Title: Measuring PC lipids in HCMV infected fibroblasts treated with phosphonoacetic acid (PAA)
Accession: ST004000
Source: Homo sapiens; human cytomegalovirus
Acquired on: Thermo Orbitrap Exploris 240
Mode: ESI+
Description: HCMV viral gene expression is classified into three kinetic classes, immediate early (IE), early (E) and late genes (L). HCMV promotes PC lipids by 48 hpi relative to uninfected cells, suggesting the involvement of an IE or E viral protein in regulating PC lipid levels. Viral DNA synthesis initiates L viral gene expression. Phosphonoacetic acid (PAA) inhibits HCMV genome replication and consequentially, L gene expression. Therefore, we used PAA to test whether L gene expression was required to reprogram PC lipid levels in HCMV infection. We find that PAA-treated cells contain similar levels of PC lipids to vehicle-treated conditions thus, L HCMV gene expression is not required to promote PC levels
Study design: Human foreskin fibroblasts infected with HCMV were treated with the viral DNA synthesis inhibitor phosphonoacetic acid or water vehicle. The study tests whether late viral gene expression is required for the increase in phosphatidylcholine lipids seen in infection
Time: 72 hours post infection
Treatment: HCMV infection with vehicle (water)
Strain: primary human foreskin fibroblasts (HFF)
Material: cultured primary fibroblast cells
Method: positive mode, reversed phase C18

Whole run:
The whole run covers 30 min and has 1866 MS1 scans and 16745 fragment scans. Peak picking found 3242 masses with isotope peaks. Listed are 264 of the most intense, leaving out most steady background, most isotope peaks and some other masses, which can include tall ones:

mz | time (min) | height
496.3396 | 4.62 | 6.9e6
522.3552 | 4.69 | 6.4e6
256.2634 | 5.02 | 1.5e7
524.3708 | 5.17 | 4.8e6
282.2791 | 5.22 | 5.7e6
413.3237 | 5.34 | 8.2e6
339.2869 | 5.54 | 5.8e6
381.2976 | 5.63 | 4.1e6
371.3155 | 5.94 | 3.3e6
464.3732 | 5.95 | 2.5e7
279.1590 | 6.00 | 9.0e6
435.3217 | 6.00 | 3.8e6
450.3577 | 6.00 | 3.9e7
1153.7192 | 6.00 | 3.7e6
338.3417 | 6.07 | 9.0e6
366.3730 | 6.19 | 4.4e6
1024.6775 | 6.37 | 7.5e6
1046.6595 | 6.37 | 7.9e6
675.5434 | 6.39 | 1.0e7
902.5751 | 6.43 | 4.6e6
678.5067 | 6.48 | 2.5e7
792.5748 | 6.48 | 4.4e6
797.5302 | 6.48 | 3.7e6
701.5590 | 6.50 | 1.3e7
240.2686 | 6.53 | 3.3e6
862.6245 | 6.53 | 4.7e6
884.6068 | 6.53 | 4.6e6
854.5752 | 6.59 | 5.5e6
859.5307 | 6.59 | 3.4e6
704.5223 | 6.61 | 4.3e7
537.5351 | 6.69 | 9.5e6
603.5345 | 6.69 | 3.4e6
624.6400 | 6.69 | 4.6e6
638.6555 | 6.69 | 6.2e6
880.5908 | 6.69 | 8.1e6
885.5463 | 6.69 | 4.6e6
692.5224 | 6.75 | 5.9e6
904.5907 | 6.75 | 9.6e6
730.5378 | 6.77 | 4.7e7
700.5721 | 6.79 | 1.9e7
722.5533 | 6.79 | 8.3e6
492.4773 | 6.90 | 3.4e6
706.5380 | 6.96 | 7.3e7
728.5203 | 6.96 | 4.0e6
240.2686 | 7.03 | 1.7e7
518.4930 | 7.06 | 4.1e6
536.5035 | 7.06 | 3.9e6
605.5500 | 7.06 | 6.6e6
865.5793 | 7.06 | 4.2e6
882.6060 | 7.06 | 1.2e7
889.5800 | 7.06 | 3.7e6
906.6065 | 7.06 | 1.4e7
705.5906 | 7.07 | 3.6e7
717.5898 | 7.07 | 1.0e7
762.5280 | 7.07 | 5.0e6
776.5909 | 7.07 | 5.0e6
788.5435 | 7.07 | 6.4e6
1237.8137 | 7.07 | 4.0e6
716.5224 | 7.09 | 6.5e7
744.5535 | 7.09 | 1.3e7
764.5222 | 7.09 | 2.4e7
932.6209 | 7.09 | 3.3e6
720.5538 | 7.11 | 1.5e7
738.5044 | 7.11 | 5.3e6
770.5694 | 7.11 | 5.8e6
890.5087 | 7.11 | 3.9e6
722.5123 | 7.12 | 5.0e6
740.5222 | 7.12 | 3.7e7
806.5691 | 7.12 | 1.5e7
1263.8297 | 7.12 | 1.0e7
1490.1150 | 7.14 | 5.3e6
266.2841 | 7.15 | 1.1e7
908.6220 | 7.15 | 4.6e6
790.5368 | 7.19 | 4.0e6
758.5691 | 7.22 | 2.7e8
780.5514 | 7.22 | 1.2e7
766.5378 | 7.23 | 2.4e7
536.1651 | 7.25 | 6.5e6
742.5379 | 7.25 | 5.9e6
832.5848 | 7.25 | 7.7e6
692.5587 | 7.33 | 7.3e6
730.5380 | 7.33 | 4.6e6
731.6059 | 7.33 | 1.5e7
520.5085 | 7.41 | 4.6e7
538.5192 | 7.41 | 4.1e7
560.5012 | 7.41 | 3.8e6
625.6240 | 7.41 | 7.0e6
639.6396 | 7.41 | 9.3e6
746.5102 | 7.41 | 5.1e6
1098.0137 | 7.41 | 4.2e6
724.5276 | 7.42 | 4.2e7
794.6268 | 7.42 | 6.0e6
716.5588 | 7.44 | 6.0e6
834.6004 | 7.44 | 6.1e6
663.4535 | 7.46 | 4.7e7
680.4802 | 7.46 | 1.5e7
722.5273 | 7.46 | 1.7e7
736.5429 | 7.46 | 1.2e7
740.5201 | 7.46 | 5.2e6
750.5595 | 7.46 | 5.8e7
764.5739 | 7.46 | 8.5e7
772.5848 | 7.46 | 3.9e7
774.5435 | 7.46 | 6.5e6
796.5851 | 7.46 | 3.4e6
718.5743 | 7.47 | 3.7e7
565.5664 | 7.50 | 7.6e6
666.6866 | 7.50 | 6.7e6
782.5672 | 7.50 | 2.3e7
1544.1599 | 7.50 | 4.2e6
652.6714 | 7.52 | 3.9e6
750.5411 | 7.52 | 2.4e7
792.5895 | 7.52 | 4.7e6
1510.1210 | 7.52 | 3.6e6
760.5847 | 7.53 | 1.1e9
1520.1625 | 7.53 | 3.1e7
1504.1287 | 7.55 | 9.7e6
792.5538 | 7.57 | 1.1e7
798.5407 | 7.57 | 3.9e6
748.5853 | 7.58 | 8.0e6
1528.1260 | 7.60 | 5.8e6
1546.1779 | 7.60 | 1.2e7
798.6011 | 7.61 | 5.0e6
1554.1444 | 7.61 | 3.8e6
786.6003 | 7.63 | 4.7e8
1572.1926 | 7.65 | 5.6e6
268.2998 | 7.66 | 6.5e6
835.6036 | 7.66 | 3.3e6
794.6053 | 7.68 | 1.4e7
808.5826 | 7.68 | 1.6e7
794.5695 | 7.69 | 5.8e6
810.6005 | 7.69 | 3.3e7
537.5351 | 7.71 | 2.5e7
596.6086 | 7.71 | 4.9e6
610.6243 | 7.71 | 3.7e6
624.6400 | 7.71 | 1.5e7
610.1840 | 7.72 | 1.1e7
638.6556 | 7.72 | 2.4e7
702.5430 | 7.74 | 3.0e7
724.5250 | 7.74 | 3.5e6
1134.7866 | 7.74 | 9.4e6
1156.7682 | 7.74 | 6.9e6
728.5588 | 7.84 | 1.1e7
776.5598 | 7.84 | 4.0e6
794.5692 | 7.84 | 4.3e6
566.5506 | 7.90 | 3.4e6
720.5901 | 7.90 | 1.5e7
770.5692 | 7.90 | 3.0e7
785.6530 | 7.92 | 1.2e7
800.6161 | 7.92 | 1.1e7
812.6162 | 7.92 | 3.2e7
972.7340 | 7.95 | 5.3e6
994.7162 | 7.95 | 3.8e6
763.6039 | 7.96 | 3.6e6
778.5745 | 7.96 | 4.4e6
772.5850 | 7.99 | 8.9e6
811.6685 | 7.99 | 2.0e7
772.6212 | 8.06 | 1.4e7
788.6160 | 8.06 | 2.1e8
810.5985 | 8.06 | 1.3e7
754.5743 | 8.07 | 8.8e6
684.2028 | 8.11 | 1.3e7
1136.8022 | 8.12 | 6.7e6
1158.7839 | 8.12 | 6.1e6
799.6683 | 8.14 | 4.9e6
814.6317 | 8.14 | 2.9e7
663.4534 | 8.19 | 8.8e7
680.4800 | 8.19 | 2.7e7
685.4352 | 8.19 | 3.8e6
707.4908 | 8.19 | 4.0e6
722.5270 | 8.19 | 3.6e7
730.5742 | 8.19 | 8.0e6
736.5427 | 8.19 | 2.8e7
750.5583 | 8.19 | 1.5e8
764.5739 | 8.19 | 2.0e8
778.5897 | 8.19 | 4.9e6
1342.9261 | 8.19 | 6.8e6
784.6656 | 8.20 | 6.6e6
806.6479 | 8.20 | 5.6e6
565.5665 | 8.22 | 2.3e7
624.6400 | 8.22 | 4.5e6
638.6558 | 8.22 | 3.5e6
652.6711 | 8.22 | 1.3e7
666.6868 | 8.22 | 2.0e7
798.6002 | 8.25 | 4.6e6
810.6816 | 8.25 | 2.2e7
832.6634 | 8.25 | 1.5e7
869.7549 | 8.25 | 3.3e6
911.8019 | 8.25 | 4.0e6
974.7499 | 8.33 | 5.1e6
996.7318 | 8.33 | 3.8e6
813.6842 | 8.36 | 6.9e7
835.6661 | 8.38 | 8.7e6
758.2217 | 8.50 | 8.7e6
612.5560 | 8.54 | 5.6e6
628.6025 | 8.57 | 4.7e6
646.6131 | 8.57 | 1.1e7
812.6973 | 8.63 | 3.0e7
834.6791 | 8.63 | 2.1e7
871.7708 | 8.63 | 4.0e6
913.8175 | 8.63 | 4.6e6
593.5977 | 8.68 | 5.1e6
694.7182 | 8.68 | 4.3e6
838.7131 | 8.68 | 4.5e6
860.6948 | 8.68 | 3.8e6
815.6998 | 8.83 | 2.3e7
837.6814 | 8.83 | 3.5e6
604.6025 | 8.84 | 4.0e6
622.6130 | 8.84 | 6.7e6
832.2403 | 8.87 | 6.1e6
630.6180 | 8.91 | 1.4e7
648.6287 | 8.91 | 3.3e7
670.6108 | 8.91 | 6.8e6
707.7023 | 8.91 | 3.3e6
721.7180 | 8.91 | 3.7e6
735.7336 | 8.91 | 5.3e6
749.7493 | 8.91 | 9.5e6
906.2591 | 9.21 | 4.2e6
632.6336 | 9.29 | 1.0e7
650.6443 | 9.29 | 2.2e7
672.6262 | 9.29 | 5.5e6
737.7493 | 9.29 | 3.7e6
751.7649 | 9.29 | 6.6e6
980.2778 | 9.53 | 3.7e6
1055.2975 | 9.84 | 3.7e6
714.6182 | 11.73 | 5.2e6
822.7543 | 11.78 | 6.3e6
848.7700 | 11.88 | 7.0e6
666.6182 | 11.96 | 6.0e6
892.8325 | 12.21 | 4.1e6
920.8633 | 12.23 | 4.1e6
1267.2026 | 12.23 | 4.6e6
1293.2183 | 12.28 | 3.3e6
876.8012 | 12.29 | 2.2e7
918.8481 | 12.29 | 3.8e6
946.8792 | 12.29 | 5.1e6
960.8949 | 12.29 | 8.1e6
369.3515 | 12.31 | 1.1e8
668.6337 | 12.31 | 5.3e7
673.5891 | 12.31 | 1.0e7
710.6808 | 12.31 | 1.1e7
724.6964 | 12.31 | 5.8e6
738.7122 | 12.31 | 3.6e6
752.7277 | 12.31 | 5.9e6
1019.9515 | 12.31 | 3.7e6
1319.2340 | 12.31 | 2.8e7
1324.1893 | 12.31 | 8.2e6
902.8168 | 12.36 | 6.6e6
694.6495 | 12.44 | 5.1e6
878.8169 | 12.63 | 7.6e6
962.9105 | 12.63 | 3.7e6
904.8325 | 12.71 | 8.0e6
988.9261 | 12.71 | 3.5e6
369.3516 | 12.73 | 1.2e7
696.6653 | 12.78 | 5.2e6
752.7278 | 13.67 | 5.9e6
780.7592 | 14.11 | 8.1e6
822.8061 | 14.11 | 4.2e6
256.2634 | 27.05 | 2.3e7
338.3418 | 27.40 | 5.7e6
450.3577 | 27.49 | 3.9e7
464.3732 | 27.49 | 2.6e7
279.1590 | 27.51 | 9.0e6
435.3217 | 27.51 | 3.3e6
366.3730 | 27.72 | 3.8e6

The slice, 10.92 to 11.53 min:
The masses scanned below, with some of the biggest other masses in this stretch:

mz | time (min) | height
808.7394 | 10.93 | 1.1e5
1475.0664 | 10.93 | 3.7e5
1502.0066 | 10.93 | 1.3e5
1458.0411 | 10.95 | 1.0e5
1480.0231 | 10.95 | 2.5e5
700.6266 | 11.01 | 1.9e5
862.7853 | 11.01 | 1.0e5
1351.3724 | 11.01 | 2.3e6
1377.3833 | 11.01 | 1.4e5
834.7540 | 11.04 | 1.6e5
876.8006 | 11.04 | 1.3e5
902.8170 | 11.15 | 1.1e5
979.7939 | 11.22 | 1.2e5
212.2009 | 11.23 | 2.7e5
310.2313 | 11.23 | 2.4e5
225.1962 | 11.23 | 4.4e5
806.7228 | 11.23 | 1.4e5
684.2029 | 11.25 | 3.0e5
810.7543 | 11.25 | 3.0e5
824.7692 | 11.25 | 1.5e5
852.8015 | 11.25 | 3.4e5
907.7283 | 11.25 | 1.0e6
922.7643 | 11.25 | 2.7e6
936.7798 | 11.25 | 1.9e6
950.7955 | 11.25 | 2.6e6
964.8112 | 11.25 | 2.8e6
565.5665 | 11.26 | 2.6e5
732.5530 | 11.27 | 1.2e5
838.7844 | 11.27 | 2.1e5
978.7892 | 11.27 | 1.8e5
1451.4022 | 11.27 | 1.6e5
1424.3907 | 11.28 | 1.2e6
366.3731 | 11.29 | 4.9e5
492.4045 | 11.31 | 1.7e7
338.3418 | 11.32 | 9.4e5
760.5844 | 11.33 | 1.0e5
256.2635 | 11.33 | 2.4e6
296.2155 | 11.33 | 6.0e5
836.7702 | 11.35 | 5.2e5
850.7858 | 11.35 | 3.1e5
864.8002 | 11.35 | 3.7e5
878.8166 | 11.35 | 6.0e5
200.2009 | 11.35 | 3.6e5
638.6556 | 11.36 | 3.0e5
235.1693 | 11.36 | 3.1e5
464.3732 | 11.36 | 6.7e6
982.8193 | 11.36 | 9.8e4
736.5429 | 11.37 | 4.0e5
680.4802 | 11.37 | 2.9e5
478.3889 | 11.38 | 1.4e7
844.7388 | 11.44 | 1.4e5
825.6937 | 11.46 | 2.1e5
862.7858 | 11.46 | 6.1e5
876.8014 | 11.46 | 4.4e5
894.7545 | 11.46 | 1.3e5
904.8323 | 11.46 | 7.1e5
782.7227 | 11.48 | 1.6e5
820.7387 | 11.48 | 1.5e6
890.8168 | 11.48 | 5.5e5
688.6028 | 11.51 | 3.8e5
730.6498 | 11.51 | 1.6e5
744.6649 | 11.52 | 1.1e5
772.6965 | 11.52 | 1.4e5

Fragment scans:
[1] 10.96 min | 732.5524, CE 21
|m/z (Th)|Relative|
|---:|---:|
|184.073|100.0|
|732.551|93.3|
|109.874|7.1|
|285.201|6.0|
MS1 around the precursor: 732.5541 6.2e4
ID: Best ion formula, uncertain: C40H79NO8P+.
Peaks: 184.073 C5H15NO4P+; 732.551 precursor

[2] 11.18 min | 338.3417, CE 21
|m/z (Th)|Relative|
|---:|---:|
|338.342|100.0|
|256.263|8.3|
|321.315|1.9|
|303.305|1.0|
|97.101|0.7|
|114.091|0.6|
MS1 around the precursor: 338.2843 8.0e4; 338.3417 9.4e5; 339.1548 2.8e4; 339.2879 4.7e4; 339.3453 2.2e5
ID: Likely formula C22H43NO ([M+H]+, ion C22H44NO+).
Peaks: 97.101 C7H13+; 114.091 C6H12NO+; 256.263 C16H34NO+ (C6H10 lost); 303.305 C22H39+ (H2O + NH3 lost); 321.315 C22H41O+ (NH3 lost); 338.342 precursor

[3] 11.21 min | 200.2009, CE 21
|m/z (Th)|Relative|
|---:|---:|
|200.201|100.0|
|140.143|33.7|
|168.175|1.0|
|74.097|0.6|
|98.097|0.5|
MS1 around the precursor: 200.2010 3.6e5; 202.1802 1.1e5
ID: Likely formula C12H25NO ([M+H]+, ion C12H26NO+).
Peaks: 140.143 C9H18N+ (C3H8O lost); 200.201 precursor

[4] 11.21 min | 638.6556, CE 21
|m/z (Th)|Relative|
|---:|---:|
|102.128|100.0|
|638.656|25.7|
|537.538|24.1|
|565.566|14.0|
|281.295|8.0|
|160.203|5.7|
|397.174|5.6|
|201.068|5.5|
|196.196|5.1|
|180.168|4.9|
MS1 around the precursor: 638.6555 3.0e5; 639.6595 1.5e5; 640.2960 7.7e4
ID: Candidate ion formulas, none certain: C40H84N3O2+, score 0.11.

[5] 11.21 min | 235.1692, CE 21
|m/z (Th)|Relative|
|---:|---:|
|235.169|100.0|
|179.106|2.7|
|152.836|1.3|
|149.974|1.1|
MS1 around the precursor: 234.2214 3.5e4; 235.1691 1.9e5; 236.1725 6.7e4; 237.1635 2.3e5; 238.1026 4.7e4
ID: Composition C15H23O2+; not identified further.
Peaks: 179.106 C11H15O2+ (C4H8 lost); 235.169 precursor

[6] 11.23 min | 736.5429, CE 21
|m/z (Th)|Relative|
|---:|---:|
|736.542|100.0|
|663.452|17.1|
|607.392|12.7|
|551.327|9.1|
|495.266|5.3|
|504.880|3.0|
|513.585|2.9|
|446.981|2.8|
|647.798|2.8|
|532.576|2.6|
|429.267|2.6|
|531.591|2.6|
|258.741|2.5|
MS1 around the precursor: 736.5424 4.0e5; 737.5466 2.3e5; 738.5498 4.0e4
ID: Candidate ion formulas, none certain: C46H75NO4P+, score 0.33.

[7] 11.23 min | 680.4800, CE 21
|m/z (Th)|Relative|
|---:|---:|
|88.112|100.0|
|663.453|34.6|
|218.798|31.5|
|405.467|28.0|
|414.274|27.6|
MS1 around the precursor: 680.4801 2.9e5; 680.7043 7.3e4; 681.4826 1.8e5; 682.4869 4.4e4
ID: Composition C42H67NO4P+; not identified further. This ion alone may not settle the call.
Peaks: 663.453 C42H64O4P+ (NH3 lost)

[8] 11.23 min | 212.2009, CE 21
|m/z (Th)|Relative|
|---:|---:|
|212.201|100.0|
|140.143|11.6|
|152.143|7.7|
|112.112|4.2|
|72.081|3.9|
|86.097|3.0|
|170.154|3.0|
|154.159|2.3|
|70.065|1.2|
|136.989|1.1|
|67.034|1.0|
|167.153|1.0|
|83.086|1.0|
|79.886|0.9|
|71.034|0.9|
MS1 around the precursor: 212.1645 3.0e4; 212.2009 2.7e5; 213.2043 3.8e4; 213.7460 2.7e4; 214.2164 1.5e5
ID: Composition C13H26NO+; not identified further.
Peaks: 70.065 C4H8N+; 72.081 C4H10N+; 83.086 C6H11+; 86.097 C5H12N+; 112.112 C7H14N+; 140.143 C9H18N+ (C4H8O lost); 152.143 C10H18N+ (C3H8O lost); 154.159 C10H20N+ (C3H6O lost); 170.154 C10H20NO+ (C3H6 lost); 212.201 precursor

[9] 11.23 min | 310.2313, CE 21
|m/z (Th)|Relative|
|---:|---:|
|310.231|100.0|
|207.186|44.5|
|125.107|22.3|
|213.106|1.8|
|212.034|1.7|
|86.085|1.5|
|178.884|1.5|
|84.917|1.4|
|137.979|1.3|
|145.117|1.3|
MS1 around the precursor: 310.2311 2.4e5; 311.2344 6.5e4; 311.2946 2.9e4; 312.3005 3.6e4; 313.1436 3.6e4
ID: Best ion formula, uncertain: C17H32N3S+. A better scan would help confirm this.
Peaks: 125.107 C7H13N2+; 207.186 C13H23N2+; 310.231 precursor
Structure candidates for C17H31N3S [M+H]+, most likely first: N,N'-dicyclohexylthiomorpholine-4-carboximidamide, C1CCC(N=C(NC2CCCCC2)N2CCSCC2)CC1: 0.17; none of these: 0.83

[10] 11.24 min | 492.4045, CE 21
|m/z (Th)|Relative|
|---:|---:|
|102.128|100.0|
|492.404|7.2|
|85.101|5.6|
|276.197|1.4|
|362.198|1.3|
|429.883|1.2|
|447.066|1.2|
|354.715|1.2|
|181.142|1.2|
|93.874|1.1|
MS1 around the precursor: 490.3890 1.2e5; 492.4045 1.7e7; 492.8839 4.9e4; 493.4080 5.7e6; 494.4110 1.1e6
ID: Best ion formula, uncertain: C30H54NO4+. A better scan would help confirm this.
Peaks: 85.101 C6H13+; 492.404 precursor

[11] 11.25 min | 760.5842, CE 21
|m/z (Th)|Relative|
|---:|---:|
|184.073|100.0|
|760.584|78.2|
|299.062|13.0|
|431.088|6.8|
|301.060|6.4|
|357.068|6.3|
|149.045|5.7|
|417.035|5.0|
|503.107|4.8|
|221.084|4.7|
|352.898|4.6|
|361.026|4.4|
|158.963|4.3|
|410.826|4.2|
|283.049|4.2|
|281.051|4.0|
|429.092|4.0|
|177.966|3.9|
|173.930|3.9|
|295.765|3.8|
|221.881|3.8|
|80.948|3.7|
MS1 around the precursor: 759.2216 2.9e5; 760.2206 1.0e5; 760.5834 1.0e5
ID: phosphatidylcholine; PC 34:1; C42H82NO8P; [M+H]+. Only the total of carbons and double bonds is known.
Peaks: 149.045 C5H9O5+; 184.073 C5H15NO4P+; 760.584 precursor

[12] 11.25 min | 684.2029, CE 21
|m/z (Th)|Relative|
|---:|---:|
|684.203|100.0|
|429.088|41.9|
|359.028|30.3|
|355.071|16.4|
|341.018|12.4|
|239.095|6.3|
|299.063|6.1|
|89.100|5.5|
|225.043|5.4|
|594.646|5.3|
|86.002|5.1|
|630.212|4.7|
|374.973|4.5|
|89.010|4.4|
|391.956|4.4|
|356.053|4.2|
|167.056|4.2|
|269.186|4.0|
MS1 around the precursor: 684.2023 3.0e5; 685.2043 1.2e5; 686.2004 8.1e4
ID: Reads as siloxane background ion.

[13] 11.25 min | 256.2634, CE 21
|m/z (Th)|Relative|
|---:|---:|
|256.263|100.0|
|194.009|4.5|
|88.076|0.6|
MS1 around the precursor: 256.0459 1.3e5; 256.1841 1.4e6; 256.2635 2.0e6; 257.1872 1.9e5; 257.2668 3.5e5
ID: Composition C16H34NO+; not identified further. May be an in-source fragment.

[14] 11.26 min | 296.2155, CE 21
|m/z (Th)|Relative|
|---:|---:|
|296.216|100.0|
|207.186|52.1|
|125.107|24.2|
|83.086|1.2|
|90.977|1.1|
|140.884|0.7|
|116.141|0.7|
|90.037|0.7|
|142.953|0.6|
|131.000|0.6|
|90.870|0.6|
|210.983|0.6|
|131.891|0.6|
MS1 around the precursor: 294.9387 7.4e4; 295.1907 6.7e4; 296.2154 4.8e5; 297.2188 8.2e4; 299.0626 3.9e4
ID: Candidate ion formulas, none certain: C16H30N3S+, score 0.82. The first would be C16H29N3S as [M+H]+. Assuming C16H30N3S+: assigned ions: 207.186 C13H23N2+, 125.107 C7H13N2+.

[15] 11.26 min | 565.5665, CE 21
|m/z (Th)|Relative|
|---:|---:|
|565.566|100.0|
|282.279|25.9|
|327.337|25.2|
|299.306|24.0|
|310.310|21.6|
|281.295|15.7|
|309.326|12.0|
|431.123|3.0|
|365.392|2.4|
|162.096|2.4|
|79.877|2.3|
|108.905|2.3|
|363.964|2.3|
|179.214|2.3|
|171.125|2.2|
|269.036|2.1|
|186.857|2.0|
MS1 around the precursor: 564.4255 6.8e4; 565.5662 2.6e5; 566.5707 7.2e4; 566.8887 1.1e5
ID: Likely N-[2-(hexadecanoylamino)ethyl]octadecanamide, CCCCCCCCCCCCCCCCCC(=O)NCCNC(=O)CCCCCCCCCCCCCCC or a close isomer (C36H72N2O2, [M+H]+).
Peaks: 281.295 C18H37N2+; 282.279 C18H36NO+; 299.306 C18H39N2O+; 309.326 C20H41N2+; 310.310 C20H40NO+; 327.337 C20H43N2O+; 565.566 precursor

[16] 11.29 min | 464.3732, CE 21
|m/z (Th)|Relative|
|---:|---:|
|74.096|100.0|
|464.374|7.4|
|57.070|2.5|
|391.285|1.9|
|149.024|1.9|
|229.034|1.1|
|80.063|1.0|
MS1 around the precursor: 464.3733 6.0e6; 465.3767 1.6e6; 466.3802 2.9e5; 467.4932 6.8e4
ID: Best ion formula, uncertain: C28H50NO4+.
Peaks: 74.096 C4H12N+; 464.374 precursor

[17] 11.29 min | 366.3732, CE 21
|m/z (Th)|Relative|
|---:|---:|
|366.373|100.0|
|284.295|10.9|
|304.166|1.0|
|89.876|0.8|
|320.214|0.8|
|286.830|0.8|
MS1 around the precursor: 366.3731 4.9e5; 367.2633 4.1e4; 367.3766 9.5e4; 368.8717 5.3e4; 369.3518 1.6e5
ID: Composition C24H48NO+; not identified further.
Peaks: 284.295 C18H38NO+ (C6H10 lost); 366.373 precursor

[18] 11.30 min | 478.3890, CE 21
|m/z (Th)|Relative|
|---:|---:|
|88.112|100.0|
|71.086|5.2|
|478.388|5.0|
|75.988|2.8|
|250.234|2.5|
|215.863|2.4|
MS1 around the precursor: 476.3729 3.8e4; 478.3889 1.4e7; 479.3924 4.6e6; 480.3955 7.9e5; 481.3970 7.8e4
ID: Composition C29H52NO4+; not identified further. Likely class: Steroids and steroid derivatives.
Peaks: 71.086 C5H11+; 88.112 C5H14N+; 478.388 precursor

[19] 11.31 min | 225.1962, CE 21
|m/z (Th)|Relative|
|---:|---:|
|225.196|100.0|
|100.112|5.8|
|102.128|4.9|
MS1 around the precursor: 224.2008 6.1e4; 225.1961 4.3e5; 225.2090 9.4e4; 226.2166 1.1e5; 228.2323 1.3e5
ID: Likely formula C13H24N2O ([M+H]+, ion C13H25N2O+).
Peaks: 100.112 C6H14N+; 102.128 C6H16N+; 225.196 precursor

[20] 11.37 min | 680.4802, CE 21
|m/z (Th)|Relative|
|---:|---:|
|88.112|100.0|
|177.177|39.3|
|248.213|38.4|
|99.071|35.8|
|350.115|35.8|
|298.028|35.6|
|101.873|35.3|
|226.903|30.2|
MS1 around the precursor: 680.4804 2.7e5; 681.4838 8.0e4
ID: Composition C42H67NO4P+; not identified further. This ion alone may not settle the call.
Peaks: 248.213 C17H28O+•

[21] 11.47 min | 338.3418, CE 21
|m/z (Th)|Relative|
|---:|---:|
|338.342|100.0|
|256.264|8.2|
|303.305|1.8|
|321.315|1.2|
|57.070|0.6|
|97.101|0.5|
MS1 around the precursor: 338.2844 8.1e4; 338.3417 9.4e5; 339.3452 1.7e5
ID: Composition C22H44NO+; not identified further.
Peaks: 57.070 C4H9+; 97.101 C7H13+; 256.264 C16H34NO+ (C6H10 lost); 303.305 C22H39+ (H2O + NH3 lost); 321.315 C22H41O+ (NH3 lost); 338.342 precursor
Structure candidates for C22H43NO [M+H]+, most likely first: N-cyclohexylhexadecanamide, CCCCCCCCCCCCCCCC(=O)NC1CCCCC1: 0.16; none of these: 0.84

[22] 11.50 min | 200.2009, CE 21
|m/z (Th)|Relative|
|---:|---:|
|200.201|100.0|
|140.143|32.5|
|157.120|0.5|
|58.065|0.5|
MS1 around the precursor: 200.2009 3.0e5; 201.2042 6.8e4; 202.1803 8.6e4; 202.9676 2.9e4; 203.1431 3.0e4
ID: Composition C12H26NO+; not identified further.
Peaks: 140.143 C9H18N+ (C3H8O lost); 200.201 precursor

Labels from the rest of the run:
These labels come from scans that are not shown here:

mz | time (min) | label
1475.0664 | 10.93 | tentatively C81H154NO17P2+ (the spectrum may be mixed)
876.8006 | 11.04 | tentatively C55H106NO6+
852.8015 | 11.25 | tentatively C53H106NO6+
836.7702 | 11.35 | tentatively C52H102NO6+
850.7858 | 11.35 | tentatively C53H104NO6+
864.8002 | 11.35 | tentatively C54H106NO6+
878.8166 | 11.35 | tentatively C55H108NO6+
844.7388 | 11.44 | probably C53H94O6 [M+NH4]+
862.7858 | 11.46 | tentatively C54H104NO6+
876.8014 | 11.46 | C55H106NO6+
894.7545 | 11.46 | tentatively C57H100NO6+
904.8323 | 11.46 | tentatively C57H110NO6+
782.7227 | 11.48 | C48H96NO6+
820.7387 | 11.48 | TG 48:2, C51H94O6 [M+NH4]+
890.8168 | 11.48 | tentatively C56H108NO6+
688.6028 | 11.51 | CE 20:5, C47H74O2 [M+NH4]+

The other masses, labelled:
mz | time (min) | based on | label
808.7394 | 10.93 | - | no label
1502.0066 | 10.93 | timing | probably [M+2Na-H]+ of the molecule that gives 1475.0664 (tentatively C81H150O17P2)
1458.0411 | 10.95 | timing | probably [M+H]+ of the molecule that gives 1475.0664 (tentatively C81H150O17P2)
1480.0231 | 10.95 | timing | probably [M+Na]+ of the molecule that gives 1475.0664 (tentatively C81H150O17P2)
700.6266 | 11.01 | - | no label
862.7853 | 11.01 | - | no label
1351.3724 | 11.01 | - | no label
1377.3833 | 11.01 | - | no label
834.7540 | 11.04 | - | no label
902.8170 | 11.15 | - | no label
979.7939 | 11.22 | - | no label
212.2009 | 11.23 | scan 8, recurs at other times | C13H26NO+ (perhaps background, or a peak's tail)
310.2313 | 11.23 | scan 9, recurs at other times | tentatively C17H32N3S+ (perhaps background, or a peak's tail)
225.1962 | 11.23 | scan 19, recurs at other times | probably C13H24N2O [M+H]+ (perhaps background, or a peak's tail)
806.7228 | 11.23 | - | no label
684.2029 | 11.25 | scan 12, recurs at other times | probably a siloxane background ion (perhaps background, or a peak's tail)
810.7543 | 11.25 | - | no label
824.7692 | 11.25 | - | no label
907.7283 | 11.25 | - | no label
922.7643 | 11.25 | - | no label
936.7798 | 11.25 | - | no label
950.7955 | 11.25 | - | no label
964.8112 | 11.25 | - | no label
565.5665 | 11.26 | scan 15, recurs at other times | likely N-[2-(hexadecanoylamino)ethyl]octadecanamide or an isomer, C36H72N2O2 [M+H]+, usually a lab contaminant (perhaps background, or a peak's tail)
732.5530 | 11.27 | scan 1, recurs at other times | tentatively C40H79NO8P+ (perhaps background, or a peak's tail)
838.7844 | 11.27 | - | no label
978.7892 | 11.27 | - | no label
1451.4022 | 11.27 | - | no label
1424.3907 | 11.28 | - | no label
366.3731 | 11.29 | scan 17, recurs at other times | C24H48NO+ (perhaps background, or a peak's tail)
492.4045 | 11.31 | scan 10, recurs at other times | tentatively C30H54NO4+ (perhaps background, or a peak's tail)
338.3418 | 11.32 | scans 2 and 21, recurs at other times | probably C22H43NO [M+H]+ (perhaps background, or a peak's tail)
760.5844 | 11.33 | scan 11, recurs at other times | PC 34:1, C42H82NO8P [M+H]+ (perhaps background, or a peak's tail)
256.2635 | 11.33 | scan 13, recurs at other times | probably C16H34NO+ (perhaps background, or a peak's tail)
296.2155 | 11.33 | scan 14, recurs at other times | no label (perhaps background, or a peak's tail)
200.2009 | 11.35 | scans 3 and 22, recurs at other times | probably C12H25NO [M+H]+ (perhaps background, or a peak's tail)
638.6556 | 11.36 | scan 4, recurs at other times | no label (perhaps background, or a peak's tail)
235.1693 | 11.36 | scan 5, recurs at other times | C15H23O2+ (perhaps background, or a peak's tail)
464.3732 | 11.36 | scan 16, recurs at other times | tentatively C28H50NO4+ (perhaps background, or a peak's tail)
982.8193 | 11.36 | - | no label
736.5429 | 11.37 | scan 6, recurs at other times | no label (perhaps background, or a peak's tail)
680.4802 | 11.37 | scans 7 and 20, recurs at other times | probably C42H67NO4P+ (perhaps background, or a peak's tail)
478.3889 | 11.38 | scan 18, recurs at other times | C29H52NO4+ (perhaps background, or a peak's tail)
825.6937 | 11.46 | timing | probably [M+Na]+ of the molecule that gives 820.7387 (TG 48:2)
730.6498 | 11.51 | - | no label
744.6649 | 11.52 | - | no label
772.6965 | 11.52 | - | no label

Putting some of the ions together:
- At 10.93 min, 4 masses probably come from one molecule, C81H150O17P2: 1475.0664 [M+NH4]+, 1458.0411 [M+H]+, 1480.0231 [M+Na]+ and 1502.0066 [M+2Na-H]+.
- At 11.48 min, 2 masses probably come from one molecule, TG 48:2 (C51H94O6): 820.7387 [M+NH4]+ and 825.6937 [M+Na]+.